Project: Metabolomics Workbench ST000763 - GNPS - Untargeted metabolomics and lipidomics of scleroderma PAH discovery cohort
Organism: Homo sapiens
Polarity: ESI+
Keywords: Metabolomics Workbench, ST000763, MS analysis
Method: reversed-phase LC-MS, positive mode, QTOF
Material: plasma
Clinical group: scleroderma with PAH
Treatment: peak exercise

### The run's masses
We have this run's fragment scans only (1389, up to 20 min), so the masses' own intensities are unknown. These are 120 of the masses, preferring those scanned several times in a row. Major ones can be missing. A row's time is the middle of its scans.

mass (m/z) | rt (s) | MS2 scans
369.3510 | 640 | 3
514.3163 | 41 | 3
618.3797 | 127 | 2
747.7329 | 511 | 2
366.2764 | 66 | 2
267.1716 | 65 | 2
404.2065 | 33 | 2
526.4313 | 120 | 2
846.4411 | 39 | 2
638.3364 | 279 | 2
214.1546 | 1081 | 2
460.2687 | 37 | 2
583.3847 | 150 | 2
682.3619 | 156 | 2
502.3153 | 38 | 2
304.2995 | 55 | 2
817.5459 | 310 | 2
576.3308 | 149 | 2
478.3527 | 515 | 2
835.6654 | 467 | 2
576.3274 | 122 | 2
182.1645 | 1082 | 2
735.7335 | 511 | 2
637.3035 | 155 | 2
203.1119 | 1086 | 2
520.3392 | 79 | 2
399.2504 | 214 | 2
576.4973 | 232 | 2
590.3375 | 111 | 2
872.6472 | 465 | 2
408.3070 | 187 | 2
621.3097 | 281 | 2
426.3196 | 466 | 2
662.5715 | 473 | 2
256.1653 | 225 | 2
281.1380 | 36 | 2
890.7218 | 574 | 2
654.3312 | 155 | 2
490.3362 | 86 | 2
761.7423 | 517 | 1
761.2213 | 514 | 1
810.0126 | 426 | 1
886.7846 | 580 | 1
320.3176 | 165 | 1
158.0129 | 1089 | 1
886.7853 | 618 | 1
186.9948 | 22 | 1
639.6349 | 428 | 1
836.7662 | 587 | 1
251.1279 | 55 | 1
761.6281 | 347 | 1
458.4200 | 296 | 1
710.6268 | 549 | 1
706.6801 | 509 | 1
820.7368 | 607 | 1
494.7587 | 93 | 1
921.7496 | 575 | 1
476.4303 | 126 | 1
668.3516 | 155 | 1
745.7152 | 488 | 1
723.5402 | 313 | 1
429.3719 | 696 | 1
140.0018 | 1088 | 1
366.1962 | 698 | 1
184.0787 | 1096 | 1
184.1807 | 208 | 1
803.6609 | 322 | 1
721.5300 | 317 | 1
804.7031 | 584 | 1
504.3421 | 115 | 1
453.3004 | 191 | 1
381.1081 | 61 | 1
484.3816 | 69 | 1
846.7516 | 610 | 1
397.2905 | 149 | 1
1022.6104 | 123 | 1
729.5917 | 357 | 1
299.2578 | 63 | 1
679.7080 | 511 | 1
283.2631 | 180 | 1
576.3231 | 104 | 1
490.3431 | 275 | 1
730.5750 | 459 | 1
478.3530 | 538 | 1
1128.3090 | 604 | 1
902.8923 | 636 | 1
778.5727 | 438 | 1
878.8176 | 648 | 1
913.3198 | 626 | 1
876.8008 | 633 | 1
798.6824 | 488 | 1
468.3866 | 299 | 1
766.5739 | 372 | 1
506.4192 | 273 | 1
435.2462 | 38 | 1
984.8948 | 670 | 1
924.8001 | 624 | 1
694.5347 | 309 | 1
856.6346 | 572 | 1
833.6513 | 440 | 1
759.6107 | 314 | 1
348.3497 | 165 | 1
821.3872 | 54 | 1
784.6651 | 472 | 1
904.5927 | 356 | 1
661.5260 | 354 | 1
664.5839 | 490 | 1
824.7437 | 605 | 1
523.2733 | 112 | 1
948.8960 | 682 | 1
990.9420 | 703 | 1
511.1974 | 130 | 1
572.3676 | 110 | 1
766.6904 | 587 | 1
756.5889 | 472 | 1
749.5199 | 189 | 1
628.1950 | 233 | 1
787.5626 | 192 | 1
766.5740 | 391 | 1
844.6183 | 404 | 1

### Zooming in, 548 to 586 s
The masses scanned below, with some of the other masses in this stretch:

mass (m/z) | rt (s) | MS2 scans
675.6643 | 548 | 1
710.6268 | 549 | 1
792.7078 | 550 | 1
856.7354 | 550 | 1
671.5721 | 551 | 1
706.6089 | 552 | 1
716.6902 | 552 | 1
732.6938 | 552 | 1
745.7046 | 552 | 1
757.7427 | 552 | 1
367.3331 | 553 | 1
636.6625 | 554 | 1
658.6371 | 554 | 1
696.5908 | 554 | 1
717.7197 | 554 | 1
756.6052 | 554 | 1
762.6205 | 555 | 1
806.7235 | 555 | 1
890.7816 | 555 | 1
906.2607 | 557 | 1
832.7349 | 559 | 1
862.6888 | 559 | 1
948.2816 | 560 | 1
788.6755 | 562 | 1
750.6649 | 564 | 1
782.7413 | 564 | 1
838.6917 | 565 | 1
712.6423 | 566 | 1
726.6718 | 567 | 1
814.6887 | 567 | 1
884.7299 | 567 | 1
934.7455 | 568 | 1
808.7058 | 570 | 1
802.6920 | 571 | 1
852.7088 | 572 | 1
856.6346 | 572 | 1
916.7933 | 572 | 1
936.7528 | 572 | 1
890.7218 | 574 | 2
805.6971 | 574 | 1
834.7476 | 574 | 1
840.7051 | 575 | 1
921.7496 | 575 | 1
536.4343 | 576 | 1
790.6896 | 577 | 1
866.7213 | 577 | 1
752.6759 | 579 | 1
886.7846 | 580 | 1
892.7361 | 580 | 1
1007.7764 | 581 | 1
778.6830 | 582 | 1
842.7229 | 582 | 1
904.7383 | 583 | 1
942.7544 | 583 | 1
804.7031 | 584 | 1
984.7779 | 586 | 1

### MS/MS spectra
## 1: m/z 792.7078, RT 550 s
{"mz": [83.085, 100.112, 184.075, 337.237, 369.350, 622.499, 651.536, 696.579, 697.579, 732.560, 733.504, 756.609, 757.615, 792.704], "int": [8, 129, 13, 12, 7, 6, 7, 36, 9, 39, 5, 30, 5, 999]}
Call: By mass alone: 100.112 C6H14N+, 83.085 C6H11+. Formula: undetermined. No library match.

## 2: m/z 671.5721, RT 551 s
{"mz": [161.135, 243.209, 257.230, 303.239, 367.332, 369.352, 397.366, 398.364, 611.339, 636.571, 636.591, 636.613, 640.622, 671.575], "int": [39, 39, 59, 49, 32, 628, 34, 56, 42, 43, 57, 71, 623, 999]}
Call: Ion formula C47H75O2+; adduct and structure open. A better scan would help confirm this.

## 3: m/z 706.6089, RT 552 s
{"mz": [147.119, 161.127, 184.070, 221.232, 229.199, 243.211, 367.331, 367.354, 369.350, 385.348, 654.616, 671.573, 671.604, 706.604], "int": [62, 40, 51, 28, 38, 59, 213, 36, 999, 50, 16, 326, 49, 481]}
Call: [M+NH4]+ of CE 20:4;O, C47H76O3. (p = 0.96).
Peaks: 243.211 = C18H27+; 369.350 = C27H45+; 385.348 = C27H45O+; 671.573 = C47H75O2+ (loss of H2O + NH3)

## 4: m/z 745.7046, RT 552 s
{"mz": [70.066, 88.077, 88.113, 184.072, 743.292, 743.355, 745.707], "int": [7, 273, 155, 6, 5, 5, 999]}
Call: By mass alone: 88.113 C5H14N+, 88.077 C4H10NO+. Formula: undetermined. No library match.

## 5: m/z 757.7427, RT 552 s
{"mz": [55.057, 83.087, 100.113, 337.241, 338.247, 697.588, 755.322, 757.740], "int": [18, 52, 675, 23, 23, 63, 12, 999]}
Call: By mass alone: 100.113 C6H14N+, 83.087 C6H11+. Formula: undetermined. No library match.

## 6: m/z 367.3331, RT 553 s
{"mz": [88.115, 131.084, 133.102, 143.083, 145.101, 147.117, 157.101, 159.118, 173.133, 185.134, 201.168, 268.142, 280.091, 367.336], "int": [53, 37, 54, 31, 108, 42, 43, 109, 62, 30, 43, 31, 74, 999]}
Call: By mass alone: 157.101 C12H13+, 147.117 C11H15+, 145.101 C11H13+, 133.102 C10H13+. Formula: undetermined. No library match.

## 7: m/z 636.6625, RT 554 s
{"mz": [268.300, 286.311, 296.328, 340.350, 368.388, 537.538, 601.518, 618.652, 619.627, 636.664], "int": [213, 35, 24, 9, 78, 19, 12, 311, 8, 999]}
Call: Tentatively N-[(2S,3R)-3-hydroxyoctadecan-2-yl]tetracosanamide, CCCCCCCCCCCCCCCCCCCCCCCC(=O)NC(C)C(O)CCCCCCCCCCCCCCC or a related isomer (C42H85NO2, [M+H]+). (p = 0.53).
Peaks: 268.300 = C18H38N+; 286.311 = C18H40NO+; 368.388 = C24H50NO+; 618.652 = C42H84NO+ (loss of H2O); 636.664 = C42H86NO2+ (precursor)

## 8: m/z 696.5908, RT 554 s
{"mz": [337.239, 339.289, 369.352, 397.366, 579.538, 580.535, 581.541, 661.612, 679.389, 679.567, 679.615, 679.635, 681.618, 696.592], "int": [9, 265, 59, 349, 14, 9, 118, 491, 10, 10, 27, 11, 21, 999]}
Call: Ion formula probably C45H78NO4+. (p = 0.83).
Peaks: 339.289 = C21H39O3+; 369.352 = C27H45+; 397.366 = C25H49O3+; 696.592 = C45H78NO4+ (precursor)

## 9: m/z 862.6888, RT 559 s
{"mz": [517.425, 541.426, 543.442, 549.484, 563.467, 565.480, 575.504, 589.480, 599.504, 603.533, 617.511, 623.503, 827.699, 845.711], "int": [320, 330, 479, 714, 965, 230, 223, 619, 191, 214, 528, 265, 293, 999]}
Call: Level 3: TG 52:9 | C55H88O6 | [M+NH4]+.
Peaks: 517.425 = C33H57O4+; 541.426 = C35H57O4+; 543.442 = C35H59O4+; 563.467 = C35H63O5+; 575.504 = C37H67O4+; 589.480 = C37H65O5+; 599.504 = C39H67O4+; 603.533 = C39H71O4+; 617.511 = C39H69O5+; 623.503 = C41H67O4+

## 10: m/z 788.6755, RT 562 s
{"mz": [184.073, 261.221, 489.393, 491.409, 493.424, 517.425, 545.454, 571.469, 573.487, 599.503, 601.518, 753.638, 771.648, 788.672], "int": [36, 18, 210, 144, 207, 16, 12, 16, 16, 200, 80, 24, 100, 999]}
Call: [M+NH4]+ of TG 46:4, C49H86O6 (rule-based lipid annotation).
Peaks: 261.221 = C18H29O+; 489.393 = C31H53O4+; 491.409 = C31H55O4+; 493.424 = C31H57O4+; 517.425 = C33H57O4+; 573.487 = C37H65O4+; 599.503 = C39H67O4+; 601.518 = C39H69O4+; 753.638 = C49H85O5+ (loss of H2O + NH3); 771.648 = C49H87O6+ (loss of NH3); 788.672 = C49H90NO6+ (precursor)

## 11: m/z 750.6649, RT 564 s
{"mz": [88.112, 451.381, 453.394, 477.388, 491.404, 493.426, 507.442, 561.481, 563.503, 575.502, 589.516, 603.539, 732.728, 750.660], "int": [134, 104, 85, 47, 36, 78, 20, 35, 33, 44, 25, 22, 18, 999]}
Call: By mass alone: 88.112 C5H14N+. Formula: undetermined. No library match.

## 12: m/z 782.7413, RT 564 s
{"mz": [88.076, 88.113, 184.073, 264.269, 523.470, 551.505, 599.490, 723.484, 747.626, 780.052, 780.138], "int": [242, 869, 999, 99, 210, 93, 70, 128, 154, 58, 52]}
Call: By mass alone: 88.113 C5H14N+, 88.076 C4H10NO+. Formula: undetermined. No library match.

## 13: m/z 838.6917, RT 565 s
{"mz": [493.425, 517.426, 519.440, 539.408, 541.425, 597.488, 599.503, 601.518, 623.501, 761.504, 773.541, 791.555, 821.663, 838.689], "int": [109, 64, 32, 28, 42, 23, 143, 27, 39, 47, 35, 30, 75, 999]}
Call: [M+NH4]+ of TG 50:7, C53H88O6 (rule-based lipid annotation). Only the total of carbons and double bonds is known.
Peaks: 493.425 = C31H57O4+; 517.426 = C33H57O4+; 519.440 = C33H59O4+; 539.408 = C35H55O4+; 541.425 = C35H57O4+; 597.488 = C39H65O4+; 599.503 = C39H67O4+; 601.518 = C39H69O4+; 623.501 = C41H67O4+; 821.663 = C53H89O6+ (loss of NH3); 838.689 = C53H92NO6+ (precursor)

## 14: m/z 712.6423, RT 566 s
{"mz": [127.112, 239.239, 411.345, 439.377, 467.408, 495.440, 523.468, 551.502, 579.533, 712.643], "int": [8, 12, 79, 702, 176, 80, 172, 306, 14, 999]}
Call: triacylglycerol; TG 40:0; C43H82O6; [M+NH4]+. Sum composition; the individual chains are not resolved.
Peaks: 411.345 = C25H47O4+; 439.377 = C27H51O4+; 467.408 = C29H55O4+; 495.440 = C31H59O4+; 551.502 = C35H67O4+; 712.643 = C43H86NO6+ (precursor)

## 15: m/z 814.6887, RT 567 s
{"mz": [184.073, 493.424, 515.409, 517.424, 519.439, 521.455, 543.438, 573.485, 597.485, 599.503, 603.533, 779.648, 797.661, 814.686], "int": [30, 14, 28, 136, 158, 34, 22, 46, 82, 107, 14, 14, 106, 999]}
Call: [M+NH4]+ of TG 48:5, C51H88O6 (rule-based lipid annotation).
Peaks: 493.424 = C31H57O4+; 515.409 = C33H55O4+; 517.424 = C33H57O4+; 519.439 = C33H59O4+; 521.455 = C33H61O4+; 597.485 = C39H65O4+; 599.503 = C39H67O4+; 603.533 = C39H71O4+; 814.686 = C51H92NO6+ (precursor)

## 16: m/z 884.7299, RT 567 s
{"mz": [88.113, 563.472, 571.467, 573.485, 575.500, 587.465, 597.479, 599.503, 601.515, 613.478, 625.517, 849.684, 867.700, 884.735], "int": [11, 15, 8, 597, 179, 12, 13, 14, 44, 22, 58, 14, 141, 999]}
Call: Ion formula C55H98NO7+; adduct and structure open.

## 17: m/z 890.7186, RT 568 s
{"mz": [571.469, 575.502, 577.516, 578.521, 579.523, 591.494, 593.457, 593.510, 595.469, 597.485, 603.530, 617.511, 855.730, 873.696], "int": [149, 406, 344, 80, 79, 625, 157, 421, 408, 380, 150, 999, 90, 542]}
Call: [M+NH4]+ of TG 54:9, C57H92O6 (rule-based lipid annotation). Only the total of carbons and double bonds is known.
Peaks: 575.502 = C37H67O4+; 593.457 = C39H61O4+; 597.485 = C39H65O4+; 873.696 = C57H93O6+ (loss of NH3)

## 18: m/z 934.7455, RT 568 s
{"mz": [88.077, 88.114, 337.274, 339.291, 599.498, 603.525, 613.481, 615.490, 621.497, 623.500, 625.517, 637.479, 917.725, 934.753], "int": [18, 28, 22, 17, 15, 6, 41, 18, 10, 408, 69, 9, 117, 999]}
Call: Ion formula probably C59H100NO7+.

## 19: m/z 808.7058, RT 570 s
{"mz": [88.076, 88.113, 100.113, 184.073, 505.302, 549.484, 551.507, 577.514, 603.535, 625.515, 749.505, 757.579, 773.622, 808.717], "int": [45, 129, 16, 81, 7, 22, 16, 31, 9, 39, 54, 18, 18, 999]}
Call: By mass alone: 88.113 C5H14N+, 88.076 C4H10NO+. Formula: undetermined. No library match.

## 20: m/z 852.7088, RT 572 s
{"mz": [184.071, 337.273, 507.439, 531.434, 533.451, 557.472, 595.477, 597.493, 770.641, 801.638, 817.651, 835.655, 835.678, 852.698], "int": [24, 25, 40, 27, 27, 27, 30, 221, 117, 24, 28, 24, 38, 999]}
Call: Ion formula probably C54H94NO6+. The call may need more than this one scan.

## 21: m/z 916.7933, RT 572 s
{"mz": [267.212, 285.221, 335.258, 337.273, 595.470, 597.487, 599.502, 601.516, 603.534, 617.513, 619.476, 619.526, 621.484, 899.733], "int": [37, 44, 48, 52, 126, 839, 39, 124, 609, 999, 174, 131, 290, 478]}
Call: Ion C57H106NO7+, likely [M+NH4]+ of C57H102O7; structure open.

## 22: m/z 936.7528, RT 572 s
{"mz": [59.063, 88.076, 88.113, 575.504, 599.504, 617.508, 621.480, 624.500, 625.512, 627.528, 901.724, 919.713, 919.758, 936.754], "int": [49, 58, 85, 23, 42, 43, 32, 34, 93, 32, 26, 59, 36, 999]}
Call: Ion formula probably C59H100NO7+. The selected precursor is its M+2 isotope peak.

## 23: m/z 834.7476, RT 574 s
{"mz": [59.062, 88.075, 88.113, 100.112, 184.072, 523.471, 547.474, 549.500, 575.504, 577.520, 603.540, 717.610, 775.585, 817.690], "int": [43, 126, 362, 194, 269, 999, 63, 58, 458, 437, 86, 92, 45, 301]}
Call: Ion formula probably C52H100NO6+. (p = 0.63).
Peaks: 523.471 = C33H63O4+; 547.474 = C35H63O4+; 575.504 = C37H67O4+; 577.520 = C37H69O4+

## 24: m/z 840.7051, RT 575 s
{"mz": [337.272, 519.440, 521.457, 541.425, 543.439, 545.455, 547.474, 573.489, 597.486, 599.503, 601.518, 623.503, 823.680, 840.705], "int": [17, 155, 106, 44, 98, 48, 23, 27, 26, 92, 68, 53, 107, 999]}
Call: Level 3: TG 50:6 | C53H90O6 | [M+NH4]+.
Peaks: 519.440 = C33H59O4+; 521.457 = C33H61O4+; 541.425 = C35H57O4+; 543.439 = C35H59O4+; 545.455 = C35H61O4+; 547.474 = C35H63O4+; 573.489 = C37H65O4+; 597.486 = C39H65O4+; 599.503 = C39H67O4+; 601.518 = C39H69O4+; 623.503 = C41H67O4+; 823.680 = C53H91O6+ (loss of NH3); 840.705 = C53H94NO6+ (precursor)

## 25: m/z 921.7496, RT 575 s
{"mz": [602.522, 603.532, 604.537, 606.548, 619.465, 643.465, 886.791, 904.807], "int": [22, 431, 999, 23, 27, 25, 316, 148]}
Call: Appears at about the same time as scan 21, and together they fit one molecule, C57H102O7, as [M+NH4]+ there and [M+Na]+ here. The ion is then C57H102NaO7+.

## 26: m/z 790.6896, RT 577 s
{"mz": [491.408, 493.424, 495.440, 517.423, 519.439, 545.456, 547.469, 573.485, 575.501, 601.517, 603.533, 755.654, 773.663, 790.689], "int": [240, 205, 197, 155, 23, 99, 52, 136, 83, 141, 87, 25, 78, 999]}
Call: Level 3: TG 46:3 | C49H88O6 | [M+NH4]+.
Peaks: 491.408 = C31H55O4+; 493.424 = C31H57O4+; 495.440 = C31H59O4+; 517.423 = C33H57O4+; 519.439 = C33H59O4+; 545.456 = C35H61O4+; 573.485 = C37H65O4+; 575.501 = C37H67O4+; 601.517 = C39H69O4+; 603.533 = C39H71O4+; 755.654 = C49H87O5+ (loss of H2O + NH3); 773.663 = C49H89O6+ (loss of NH3); 790.689 = C49H92NO6+ (precursor)

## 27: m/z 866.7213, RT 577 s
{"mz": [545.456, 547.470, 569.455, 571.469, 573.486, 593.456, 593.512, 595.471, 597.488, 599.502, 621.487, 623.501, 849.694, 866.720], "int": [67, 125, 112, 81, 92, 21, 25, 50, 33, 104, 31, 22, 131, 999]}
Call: Lipid: TG 52:7 (C55H92O6, [M+NH4]+).
Peaks: 545.456 = C35H61O4+; 547.470 = C35H63O4+; 569.455 = C37H61O4+; 571.469 = C37H63O4+; 573.486 = C37H65O4+; 593.456 = C39H61O4+; 593.512 = C37H69O5+; 595.471 = C39H63O4+; 597.488 = C39H65O4+; 599.502 = C39H67O4+; 621.487 = C41H65O4+; 623.501 = C41H67O4+; 849.694 = C55H93O6+ (loss of NH3); 866.720 = C55H96NO6+ (precursor)

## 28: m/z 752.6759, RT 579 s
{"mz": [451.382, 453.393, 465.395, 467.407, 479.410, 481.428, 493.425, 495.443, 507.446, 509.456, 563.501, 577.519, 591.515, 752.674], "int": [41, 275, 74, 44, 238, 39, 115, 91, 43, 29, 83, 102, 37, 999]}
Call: Level 3: TG 43:1 | C46H86O6 | [M+NH4]+. Only the total of carbons and double bonds is known.
Peaks: 453.393 = C28H53O4+; 465.395 = C29H53O4+; 467.407 = C29H55O4+; 479.410 = C30H55O4+; 481.428 = C30H57O4+; 493.425 = C31H57O4+; 495.443 = C31H59O4+; 509.456 = C32H61O4+; 563.501 = C36H67O4+; 577.519 = C37H69O4+; 752.674 = C46H90NO6+ (precursor)

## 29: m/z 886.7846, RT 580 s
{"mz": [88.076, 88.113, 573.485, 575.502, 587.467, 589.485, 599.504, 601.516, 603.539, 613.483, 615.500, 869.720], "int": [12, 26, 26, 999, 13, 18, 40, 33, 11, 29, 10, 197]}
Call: Lipid: TG 53:4 (C56H100O6, [M+NH4]+).
Peaks: 575.502 = C37H67O4+

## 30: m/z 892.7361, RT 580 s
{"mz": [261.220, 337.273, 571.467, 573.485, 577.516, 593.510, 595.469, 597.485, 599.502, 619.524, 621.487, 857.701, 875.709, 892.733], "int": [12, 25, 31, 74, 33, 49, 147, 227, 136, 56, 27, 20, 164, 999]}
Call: Lipid: TG 54:8 (C57H94O6, [M+NH4]+).
Peaks: 261.220 = C18H29O+; 337.273 = C21H37O3+; 597.485 = C39H65O4+; 599.502 = C39H67O4+; 621.487 = C41H65O4+; 857.701 = C57H93O5+ (loss of H2O + NH3); 875.709 = C57H95O6+ (loss of NH3); 892.733 = C57H98NO6+ (precursor)

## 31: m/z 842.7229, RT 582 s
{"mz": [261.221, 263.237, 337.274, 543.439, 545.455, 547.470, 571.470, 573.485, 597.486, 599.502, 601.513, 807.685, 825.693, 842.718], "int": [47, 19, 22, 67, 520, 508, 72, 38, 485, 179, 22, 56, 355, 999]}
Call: [M+NH4]+ of TG 50:5, C53H92O6 (rule-based lipid annotation). Only the total of carbons and double bonds is known.
Peaks: 261.221 = C18H29O+; 337.274 = C21H37O3+; 543.439 = C35H59O4+; 545.455 = C35H61O4+; 547.470 = C35H63O4+; 571.470 = C37H63O4+; 573.485 = C37H65O4+; 597.486 = C39H65O4+; 599.502 = C39H67O4+; 807.685 = C53H91O5+ (loss of H2O + NH3); 825.693 = C53H93O6+ (loss of NH3); 842.718 = C53H96NO6+ (precursor)

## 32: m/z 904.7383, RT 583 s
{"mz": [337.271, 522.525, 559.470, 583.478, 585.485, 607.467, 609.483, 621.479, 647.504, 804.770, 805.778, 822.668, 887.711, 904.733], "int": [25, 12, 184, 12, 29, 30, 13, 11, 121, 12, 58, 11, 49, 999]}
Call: triacylglycerol; TG 55:9; C58H94O6; [M+NH4]+.
Peaks: 522.525 = C34H68NO2+; 559.470 = C36H63O4+; 585.485 = C38H65O4+; 647.504 = C43H67O4+; 887.711 = C58H95O6+ (loss of NH3); 904.733 = C58H98NO6+ (precursor)

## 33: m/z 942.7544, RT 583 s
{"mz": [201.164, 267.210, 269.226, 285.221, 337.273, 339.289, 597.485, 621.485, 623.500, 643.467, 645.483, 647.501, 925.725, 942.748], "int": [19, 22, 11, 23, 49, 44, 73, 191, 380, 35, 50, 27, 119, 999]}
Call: triacylglycerol; TG 58:11; C61H96O6; [M+NH4]+.
Peaks: 201.164 = C15H21+; 267.210 = C20H27+; 285.221 = C20H29O+; 337.273 = C21H37O3+; 339.289 = C21H39O3+; 597.485 = C39H65O4+; 621.485 = C41H65O4+; 647.501 = C43H67O4+; 925.725 = C61H97O6+ (loss of NH3); 942.748 = C61H100NO6+ (precursor)

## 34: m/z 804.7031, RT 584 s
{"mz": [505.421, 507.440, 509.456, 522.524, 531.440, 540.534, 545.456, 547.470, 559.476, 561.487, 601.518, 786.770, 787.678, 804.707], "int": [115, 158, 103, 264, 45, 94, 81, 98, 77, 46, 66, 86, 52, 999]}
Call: Ion formula C50H94NO6+; adduct and structure open. (p = 0.98). Likely class: Glycerolipids.
Peaks: 507.440 = C32H59O4+; 509.456 = C32H61O4+; 522.524 = C34H68NO2+; 531.440 = C34H59O4+; 540.534 = C34H70NO3+; 545.456 = C35H61O4+; 547.470 = C35H63O4+; 559.476 = C36H63O4+; 561.487 = C36H65O4+; 601.518 = C39H69O4+; 787.678 = C50H91O6+ (loss of NH3); 804.707 = C50H94NO6+ (precursor)

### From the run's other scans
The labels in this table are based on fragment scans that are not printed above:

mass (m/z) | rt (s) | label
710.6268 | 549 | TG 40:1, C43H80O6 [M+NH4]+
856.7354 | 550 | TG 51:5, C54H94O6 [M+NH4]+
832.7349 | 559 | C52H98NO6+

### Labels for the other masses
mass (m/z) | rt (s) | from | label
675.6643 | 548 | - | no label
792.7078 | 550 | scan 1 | no label
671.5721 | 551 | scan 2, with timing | probably [M+H-H2O]+ of the molecule that gives 706.6089 (CE 20:4;O)
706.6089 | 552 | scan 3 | CE 20:4;O, C47H76O3 [M+NH4]+
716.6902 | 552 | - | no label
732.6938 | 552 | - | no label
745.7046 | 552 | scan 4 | no label
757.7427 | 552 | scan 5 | no label
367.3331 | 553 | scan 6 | no label
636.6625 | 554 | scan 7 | tentatively N-[(2S,3R)-3-hydroxyoctadecan-2-yl]tetracosanamide or an isomer, C42H85NO2 [M+H]+
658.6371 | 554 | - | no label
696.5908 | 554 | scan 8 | tentatively C45H78NO4+
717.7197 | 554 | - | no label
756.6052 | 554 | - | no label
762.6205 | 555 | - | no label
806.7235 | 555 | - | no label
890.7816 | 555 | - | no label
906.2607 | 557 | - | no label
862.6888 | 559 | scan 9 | TG 52:9, C55H88O6 [M+NH4]+
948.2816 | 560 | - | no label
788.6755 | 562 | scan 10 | TG 46:4, C49H86O6 [M+NH4]+
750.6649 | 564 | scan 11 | no label
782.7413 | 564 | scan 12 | no label
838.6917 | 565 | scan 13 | TG 50:7, C53H88O6 [M+NH4]+
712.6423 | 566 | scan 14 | TG 40:0, C43H82O6 [M+NH4]+
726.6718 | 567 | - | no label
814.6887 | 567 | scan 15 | TG 48:5, C51H88O6 [M+NH4]+
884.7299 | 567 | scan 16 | probably C55H98NO7+
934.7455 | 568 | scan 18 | tentatively C59H100NO7+
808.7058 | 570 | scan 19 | no label
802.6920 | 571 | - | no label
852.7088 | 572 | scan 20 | tentatively C54H94NO6+
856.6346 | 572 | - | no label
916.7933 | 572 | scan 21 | probably C57H102O7 [M+NH4]+
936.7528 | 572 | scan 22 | perhaps an isotope peak of C59H100NO7+
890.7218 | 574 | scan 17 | TG 54:9, C57H92O6 [M+NH4]+
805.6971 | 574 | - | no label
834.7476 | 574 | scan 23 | tentatively C52H100NO6+
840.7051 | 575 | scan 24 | TG 50:6, C53H90O6 [M+NH4]+
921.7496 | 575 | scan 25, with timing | probably [M+Na]+ of the molecule that gives 916.7933 (C57H102O7)
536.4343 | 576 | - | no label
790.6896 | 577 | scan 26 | TG 46:3, C49H88O6 [M+NH4]+
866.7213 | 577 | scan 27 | TG 52:7, C55H92O6 [M+NH4]+
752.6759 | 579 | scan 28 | TG 43:1, C46H86O6 [M+NH4]+
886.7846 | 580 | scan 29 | TG 53:4, C56H100O6 [M+NH4]+
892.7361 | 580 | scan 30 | TG 54:8, C57H94O6 [M+NH4]+
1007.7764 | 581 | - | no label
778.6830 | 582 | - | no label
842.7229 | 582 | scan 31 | TG 50:5, C53H92O6 [M+NH4]+
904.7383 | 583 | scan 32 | TG 55:9, C58H94O6 [M+NH4]+
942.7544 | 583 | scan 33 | TG 58:11, C61H96O6 [M+NH4]+
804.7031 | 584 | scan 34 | C50H94NO6+
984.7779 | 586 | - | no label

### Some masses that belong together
- At 552 s, 2 masses probably come from one molecule, CE 20:4;O (C47H76O3): 706.6089 [M+NH4]+ and 671.5721 [M+H-H2O]+.
- At 572 s, 2 masses probably come from one molecule, C57H102O7: 916.7933 [M+NH4]+ and 921.7496 [M+Na]+.